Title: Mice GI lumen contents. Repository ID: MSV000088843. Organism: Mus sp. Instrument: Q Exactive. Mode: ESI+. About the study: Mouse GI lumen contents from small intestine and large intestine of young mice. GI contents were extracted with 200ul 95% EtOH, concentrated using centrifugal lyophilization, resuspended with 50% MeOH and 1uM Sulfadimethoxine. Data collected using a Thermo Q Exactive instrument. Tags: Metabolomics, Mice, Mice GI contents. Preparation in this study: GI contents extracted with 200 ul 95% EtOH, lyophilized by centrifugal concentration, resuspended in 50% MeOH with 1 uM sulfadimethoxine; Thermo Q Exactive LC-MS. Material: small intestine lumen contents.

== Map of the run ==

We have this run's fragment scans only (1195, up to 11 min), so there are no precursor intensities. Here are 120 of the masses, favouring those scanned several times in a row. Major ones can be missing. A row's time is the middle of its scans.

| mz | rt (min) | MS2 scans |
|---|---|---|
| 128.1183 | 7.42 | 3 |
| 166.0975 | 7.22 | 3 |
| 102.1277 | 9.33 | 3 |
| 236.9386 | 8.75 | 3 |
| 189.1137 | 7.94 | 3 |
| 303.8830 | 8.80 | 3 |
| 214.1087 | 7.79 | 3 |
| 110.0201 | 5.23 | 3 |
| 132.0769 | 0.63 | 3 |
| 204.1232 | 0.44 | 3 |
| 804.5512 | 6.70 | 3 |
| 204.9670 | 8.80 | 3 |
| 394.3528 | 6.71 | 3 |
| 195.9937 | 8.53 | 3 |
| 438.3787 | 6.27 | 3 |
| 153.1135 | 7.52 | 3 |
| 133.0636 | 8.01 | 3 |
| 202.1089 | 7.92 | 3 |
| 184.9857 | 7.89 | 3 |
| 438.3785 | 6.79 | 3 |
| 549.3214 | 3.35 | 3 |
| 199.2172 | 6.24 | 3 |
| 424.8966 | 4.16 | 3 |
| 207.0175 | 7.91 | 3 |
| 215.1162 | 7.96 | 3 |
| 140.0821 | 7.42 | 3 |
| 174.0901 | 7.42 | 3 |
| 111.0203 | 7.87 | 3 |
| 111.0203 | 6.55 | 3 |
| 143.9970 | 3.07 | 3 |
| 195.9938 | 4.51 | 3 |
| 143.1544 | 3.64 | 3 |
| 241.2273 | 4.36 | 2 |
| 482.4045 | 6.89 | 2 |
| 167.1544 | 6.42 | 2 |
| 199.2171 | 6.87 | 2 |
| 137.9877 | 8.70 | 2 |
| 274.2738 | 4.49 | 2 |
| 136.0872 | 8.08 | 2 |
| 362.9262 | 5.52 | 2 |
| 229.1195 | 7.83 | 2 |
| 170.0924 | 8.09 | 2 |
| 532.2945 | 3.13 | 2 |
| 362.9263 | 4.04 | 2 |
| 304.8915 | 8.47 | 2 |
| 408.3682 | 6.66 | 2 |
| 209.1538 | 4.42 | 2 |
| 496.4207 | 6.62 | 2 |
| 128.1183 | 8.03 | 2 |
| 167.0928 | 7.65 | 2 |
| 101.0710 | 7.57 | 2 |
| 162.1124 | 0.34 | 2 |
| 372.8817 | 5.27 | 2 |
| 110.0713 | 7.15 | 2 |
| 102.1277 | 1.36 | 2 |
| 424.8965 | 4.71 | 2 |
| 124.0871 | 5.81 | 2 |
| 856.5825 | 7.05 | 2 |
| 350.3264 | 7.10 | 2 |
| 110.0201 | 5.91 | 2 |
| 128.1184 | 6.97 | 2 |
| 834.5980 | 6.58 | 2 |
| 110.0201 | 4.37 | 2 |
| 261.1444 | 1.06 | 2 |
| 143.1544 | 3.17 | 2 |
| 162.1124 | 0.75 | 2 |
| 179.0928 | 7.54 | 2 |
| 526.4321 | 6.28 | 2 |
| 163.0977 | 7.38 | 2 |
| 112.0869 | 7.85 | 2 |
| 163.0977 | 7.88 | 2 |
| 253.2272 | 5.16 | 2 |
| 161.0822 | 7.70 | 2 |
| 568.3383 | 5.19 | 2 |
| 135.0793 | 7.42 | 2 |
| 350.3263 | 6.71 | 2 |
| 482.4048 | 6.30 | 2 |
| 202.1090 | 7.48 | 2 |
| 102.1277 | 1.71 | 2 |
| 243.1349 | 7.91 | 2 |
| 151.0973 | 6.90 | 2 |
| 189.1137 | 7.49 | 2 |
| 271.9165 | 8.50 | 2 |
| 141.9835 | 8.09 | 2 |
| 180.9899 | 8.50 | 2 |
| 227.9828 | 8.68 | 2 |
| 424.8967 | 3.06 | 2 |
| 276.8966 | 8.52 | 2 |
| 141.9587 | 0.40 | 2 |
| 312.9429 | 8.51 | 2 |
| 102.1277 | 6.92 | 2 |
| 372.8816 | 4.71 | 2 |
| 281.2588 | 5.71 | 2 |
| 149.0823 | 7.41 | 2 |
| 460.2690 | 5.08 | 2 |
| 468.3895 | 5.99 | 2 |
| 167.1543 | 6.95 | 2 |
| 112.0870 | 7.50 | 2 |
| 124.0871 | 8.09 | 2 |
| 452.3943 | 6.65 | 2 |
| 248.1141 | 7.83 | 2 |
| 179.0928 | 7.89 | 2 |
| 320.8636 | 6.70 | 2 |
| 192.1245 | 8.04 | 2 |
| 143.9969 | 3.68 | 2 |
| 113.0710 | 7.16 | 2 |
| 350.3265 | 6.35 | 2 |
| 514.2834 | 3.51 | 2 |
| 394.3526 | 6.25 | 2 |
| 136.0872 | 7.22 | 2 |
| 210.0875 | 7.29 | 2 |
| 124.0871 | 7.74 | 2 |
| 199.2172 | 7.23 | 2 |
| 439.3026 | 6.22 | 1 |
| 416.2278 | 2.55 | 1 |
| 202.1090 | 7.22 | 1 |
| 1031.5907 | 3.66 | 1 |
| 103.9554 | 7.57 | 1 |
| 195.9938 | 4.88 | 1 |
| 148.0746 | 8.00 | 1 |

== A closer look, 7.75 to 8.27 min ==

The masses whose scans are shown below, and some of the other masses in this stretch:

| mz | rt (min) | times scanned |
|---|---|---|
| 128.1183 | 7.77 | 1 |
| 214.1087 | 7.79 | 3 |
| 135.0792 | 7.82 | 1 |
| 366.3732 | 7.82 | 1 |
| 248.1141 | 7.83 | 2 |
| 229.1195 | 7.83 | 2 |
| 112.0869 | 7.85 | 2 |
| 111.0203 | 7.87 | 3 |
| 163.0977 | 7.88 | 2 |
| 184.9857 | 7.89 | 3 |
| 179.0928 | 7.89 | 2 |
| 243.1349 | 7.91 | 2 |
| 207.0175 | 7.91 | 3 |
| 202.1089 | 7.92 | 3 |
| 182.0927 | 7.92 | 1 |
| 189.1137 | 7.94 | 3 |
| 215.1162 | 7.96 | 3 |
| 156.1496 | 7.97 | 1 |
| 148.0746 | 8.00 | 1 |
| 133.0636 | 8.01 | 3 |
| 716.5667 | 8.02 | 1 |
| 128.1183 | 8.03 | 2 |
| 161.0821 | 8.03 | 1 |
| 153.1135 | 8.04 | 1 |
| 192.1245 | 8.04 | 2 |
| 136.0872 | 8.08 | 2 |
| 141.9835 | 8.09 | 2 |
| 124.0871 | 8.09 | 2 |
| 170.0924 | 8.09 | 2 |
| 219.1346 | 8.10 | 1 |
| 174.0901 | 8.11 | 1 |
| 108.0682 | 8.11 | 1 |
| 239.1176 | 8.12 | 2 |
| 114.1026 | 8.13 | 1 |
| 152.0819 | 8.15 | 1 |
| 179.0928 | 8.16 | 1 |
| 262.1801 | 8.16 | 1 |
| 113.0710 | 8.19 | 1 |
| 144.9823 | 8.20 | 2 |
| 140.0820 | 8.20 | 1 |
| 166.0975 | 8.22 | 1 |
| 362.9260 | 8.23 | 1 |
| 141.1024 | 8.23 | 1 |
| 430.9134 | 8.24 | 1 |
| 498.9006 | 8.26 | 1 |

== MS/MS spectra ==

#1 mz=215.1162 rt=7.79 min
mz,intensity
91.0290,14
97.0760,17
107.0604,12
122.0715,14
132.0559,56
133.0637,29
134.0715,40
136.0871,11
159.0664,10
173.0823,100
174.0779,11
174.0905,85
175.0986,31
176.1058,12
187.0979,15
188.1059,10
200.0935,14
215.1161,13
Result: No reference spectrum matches. No formula scored well. Losses from the precursor: HCN to 188.1059. Fragments with one fitting formula: 174.0779 C8H8N5+, 173.0823 C9H9N4+, 159.0664 C8H7N4+, 136.0871 C7H10N3+, 107.0604 C6H7N2+, 97.0760 C5H9N2+, 91.0290 C5H3N2+.

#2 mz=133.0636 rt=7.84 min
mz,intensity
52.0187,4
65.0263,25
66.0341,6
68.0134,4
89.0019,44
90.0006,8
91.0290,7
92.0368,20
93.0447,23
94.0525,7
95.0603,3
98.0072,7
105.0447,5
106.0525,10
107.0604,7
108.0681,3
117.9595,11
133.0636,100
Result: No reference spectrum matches. No formula scored well. Losses from the precursor: HCN to 106.0525. Fragments with one fitting formula: 105.0447 C6H5N2+, 93.0447 C5H5N2+, 91.0290 C5H3N2+, 66.0341 C4H4N+.

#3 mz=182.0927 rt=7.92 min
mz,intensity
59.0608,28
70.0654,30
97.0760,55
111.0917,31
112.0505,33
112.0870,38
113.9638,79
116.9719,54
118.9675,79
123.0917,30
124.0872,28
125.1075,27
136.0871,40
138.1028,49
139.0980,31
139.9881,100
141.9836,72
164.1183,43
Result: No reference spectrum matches. No formula scored well. Losses from the precursor: CO2 to 138.1028, CH2O2 to 136.0871. Fragments with one fitting formula: 138.1028 C7H12N3+, 136.0871 C7H10N3+, 124.0872 C6H10N3+, 123.0917 C7H11N2+, 112.0870 C5H10N3+, 112.0505 C4H6N3O+, 111.0917 C6H11N2+, 97.0760 C5H9N2+, 70.0654 C4H8N+, 59.0608 C2H7N2+. Possible markers: 70.0654 (proline immonium).

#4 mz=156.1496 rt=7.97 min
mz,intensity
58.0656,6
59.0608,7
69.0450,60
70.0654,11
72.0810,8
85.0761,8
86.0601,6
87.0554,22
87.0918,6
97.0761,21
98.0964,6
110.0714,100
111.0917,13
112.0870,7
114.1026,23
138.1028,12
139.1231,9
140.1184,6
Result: Ion C8H18N3+, likely [M+H]+ of C8H17N3; structure open. Much of the strong signal is not assigned to this ion.

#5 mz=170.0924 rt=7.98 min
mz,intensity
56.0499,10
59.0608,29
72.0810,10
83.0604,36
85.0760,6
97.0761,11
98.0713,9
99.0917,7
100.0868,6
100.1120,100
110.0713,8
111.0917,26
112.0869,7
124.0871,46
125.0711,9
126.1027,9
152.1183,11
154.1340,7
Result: Ion C7H12N3O2+, likely [M+H]+ of C7H11N3O2; structure open. (p = 0.79).
Assigned peaks: 56.0499 C3H6N+ loss of C4H6N2O2; 59.0608 C2H7N2+ loss of C5H5NO2; 72.0810 C4H10N+ loss of C3H2N2O2; 83.0604 C4H7N2+ loss of C3H5NO2; 85.0760 C4H9N2+ loss of C3H3NO2; 97.0761 C5H9N2+ loss of C2H3NO2; 98.0713 C4H8N3+ loss of C3H4O2; 99.0917 C5H11N2+ loss of C2HNO2; 100.0868 C4H10N3+ loss of C3H2O2; 110.0713 C5H8N3+ loss of C2H4O2; 111.0917 C6H11N2+ loss of CHNO2; 112.0869 C5H10N3+ loss of C2H2O2; 124.0871 C6H10N3+ loss of CH2O2; 125.0711 C6H9N2O+ loss of CH3NO; 126.1027 C6H12N3+ loss of CO2
Structure candidates, most likely first: 1-Methyl-L-histidine, Cn1cnc(CC(N)C(=O)O)c1 as [M+H]+ 6%; 3-methylhistidine, C[n+]1c[nH]cc1CC(N)C(=O)O as [M+H]+ 6%; 2-(1H-imidazol-5-ylmethylamino)propanoic acid, CC(NCc1cnc[nH]1)C(=O)O as [M+H]+ 4%; none of these 84%

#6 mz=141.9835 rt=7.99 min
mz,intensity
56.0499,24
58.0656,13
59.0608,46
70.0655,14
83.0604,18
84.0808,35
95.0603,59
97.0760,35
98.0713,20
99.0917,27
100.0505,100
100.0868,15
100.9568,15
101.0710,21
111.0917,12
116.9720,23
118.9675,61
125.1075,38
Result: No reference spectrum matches. No formula scored well.

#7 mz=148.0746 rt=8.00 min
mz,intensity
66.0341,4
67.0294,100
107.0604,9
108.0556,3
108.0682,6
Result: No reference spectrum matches. No formula scored well. Fragments with one fitting formula: 107.0604 C6H7N2+.

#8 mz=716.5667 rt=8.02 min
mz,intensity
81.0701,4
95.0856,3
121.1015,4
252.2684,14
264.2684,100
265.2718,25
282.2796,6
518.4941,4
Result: Probably HexCer 34:1;O3, C40H77NO9, as [M+H]+. (p = 0.72).
Assigned peaks: 81.0701 C6H9+; 121.1015 C9H13+; 252.2684 C17H34N+; 264.2684 C18H34N+; 282.2796 C18H36NO+; 518.4941 C34H64NO2+ loss of C6H14O7

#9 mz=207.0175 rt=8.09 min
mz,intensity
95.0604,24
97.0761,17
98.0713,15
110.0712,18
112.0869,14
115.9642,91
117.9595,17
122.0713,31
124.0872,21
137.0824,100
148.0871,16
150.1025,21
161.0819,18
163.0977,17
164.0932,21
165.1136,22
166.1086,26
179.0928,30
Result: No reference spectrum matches. No formula scored well. Fragments with one fitting formula: 95.0604 C5H7N2+.

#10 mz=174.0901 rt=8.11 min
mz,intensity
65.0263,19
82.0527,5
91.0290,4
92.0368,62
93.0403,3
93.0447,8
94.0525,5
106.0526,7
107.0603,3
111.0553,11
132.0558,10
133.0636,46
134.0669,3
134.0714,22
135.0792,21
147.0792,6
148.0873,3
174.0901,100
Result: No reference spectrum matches. No formula scored well. Fragments with one fitting formula: 134.0714 C7H8N3+, 132.0558 C7H6N3+, 107.0603 C6H7N2+.

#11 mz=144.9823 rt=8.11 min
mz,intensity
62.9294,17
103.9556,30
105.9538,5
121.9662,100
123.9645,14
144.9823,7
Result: Reads as inorganic or metal-containing ion. (p = 0.80)

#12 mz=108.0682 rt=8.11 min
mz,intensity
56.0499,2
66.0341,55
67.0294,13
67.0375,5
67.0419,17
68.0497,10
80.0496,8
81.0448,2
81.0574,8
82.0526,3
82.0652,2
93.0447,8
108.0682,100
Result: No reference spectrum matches. No formula scored well. Losses from the precursor: HCN to 81.0574. Fragments with one fitting formula: 93.0447 C5H5N2+, 80.0496 C5H6N+, 68.0497 C4H6N+, 67.0294 C3H3N2+, 66.0341 C4H4N+.

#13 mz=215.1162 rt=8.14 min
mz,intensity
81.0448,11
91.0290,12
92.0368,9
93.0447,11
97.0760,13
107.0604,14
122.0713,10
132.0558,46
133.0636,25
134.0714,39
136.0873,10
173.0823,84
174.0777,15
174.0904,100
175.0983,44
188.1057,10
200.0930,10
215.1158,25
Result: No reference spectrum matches. No formula scored well. Losses from the precursor: HCN to 188.1057. Fragments with one fitting formula: 174.0777 C8H8N5+, 173.0823 C9H9N4+, 136.0873 C7H10N3+, 107.0604 C6H7N2+, 97.0760 C5H9N2+, 93.0447 C5H5N2+, 91.0290 C5H3N2+, 81.0448 C4H5N2+.

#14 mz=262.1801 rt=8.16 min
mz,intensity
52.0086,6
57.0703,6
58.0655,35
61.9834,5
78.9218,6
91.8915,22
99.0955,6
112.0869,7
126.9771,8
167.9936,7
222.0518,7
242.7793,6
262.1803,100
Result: Best ion formula, uncertain: C16H24NO2+.

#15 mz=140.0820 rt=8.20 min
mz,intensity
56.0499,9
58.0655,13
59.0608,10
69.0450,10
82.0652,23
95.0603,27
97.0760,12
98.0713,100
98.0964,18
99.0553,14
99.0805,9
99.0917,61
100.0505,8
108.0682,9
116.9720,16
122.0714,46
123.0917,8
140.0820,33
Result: Ion C6H10N3O+, likely [M+H]+ of C6H9N3O; structure open. (p = 0.83).
Assigned peaks: 56.0499 C3H6N+ loss of C3H4N2O; 58.0655 C3H8N+ loss of C3H2N2O; 59.0608 C2H7N2+ loss of C4H3NO; 69.0450 C3H5N2+ loss of C3H5NO; 82.0652 C5H8N+ loss of CH2N2O; 95.0603 C5H7N2+ loss of CH3NO; 97.0760 C5H9N2+ loss of HNCO; 98.0713 C4H8N3+ loss of C2H2O; 99.0553 C4H7N2O+ loss of C2H3N; 100.0505 C3H6N3O+ loss of C3H4; 122.0714 C6H8N3+ loss of H2O; 140.0820 C6H10N3O+ precursor

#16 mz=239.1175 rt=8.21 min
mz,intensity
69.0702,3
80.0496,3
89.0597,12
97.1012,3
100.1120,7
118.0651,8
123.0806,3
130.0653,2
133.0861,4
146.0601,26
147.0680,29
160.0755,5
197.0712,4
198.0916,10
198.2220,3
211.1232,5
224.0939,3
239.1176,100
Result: Composition C15H15N2O+; not identified further. A better scan would help confirm this. (p = 0.93).
Assigned peaks: 69.0702 C5H9+ loss of C10H6N2O; 80.0496 C5H6N+ loss of C10H9NO; 118.0651 C8H8N+ loss of C7H7NO; 123.0806 C8H11O+ loss of C7H4N2; 130.0653 C9H8N+ loss of C6H7NO; 146.0601 C9H8NO+ loss of C6H7N; 147.0680 C9H9NO+•; 160.0755 C10H10NO+ loss of C5H5N; 197.0712 C12H9N2O+ loss of C3H6; 198.0916 C13H12NO+ loss of C2H3N; 211.1232 C14H15N2+ loss of CO; 224.0939 C14H12N2O+•; 239.1176 C15H15N2O+ precursor

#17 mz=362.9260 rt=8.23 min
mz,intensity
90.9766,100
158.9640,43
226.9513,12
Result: Reads as salt cluster ion. (p = 0.94)

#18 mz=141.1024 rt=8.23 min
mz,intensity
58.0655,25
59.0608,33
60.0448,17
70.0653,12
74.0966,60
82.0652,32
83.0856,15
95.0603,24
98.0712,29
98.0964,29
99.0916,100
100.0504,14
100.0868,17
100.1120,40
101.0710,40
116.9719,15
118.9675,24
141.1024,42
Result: Ion C7H13N2O+, likely [M+H]+ of C7H12N2O; structure open. (p = 0.83).
Assigned peaks: 58.0655 C3H8N+ loss of C4H5NO; 59.0608 C2H7N2+ loss of C5H6O; 60.0448 C2H6NO+ loss of C5H7N; 70.0653 C4H8N+ loss of C3H5NO; 74.0966 C4H12N+ loss of C3HNO; 82.0652 C5H8N+ loss of C2H5NO; 83.0856 C6H11+ loss of CH2N2O; 95.0603 C5H7N2+ loss of C2H6O; 98.0964 C6H12N+ loss of HNCO; 99.0916 C5H11N2+ loss of C2H2O; 101.0710 C4H9N2O+ loss of C3H4; 141.1024 C7H13N2O+ precursor

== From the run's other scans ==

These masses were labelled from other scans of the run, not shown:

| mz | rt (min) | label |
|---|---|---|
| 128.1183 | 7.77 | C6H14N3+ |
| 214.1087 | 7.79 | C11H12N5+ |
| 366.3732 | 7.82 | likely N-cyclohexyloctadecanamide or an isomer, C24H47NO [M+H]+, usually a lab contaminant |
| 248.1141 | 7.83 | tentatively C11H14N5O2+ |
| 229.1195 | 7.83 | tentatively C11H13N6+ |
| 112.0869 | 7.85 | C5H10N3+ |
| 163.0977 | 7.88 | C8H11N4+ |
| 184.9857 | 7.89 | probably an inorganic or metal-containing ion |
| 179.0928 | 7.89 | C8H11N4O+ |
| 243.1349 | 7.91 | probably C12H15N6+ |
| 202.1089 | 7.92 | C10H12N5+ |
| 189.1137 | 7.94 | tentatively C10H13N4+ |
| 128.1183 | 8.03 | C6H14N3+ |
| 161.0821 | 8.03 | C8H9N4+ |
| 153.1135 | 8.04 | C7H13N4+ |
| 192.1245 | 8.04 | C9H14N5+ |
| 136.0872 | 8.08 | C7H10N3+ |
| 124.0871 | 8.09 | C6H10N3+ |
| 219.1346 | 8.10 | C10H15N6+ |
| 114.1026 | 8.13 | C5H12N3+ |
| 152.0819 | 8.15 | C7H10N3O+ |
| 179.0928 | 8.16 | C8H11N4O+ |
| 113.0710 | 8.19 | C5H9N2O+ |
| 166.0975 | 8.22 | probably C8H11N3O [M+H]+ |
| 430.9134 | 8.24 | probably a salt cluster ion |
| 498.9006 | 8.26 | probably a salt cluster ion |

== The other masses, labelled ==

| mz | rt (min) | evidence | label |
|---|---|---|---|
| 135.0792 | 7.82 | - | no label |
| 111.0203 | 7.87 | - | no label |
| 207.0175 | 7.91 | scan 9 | no label |
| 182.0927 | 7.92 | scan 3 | no label |
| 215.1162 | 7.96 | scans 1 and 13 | no label |
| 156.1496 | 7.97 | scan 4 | probably C8H17N3 [M+H]+ (the spectrum may be mixed) |
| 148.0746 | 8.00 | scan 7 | no label |
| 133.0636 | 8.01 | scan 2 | no label |
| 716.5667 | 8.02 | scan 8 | likely HexCer 34:1;O3, C40H77NO9 [M+H]+ |
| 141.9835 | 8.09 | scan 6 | no label |
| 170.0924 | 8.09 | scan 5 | probably C7H11N3O2 [M+H]+ |
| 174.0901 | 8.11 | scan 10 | no label |
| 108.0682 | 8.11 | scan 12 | no label |
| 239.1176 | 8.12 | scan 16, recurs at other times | probably C15H15N2O+ (perhaps background, or a peak's tail) |
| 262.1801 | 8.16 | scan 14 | tentatively C16H24NO2+ |
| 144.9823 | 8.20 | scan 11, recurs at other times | probably an inorganic or metal-containing ion (perhaps background, or a peak's tail) |
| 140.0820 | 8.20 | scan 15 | probably C6H9N3O [M+H]+ |
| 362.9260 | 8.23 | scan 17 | probably a salt cluster ion |
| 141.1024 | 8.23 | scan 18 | probably C7H12N2O [M+H]+ |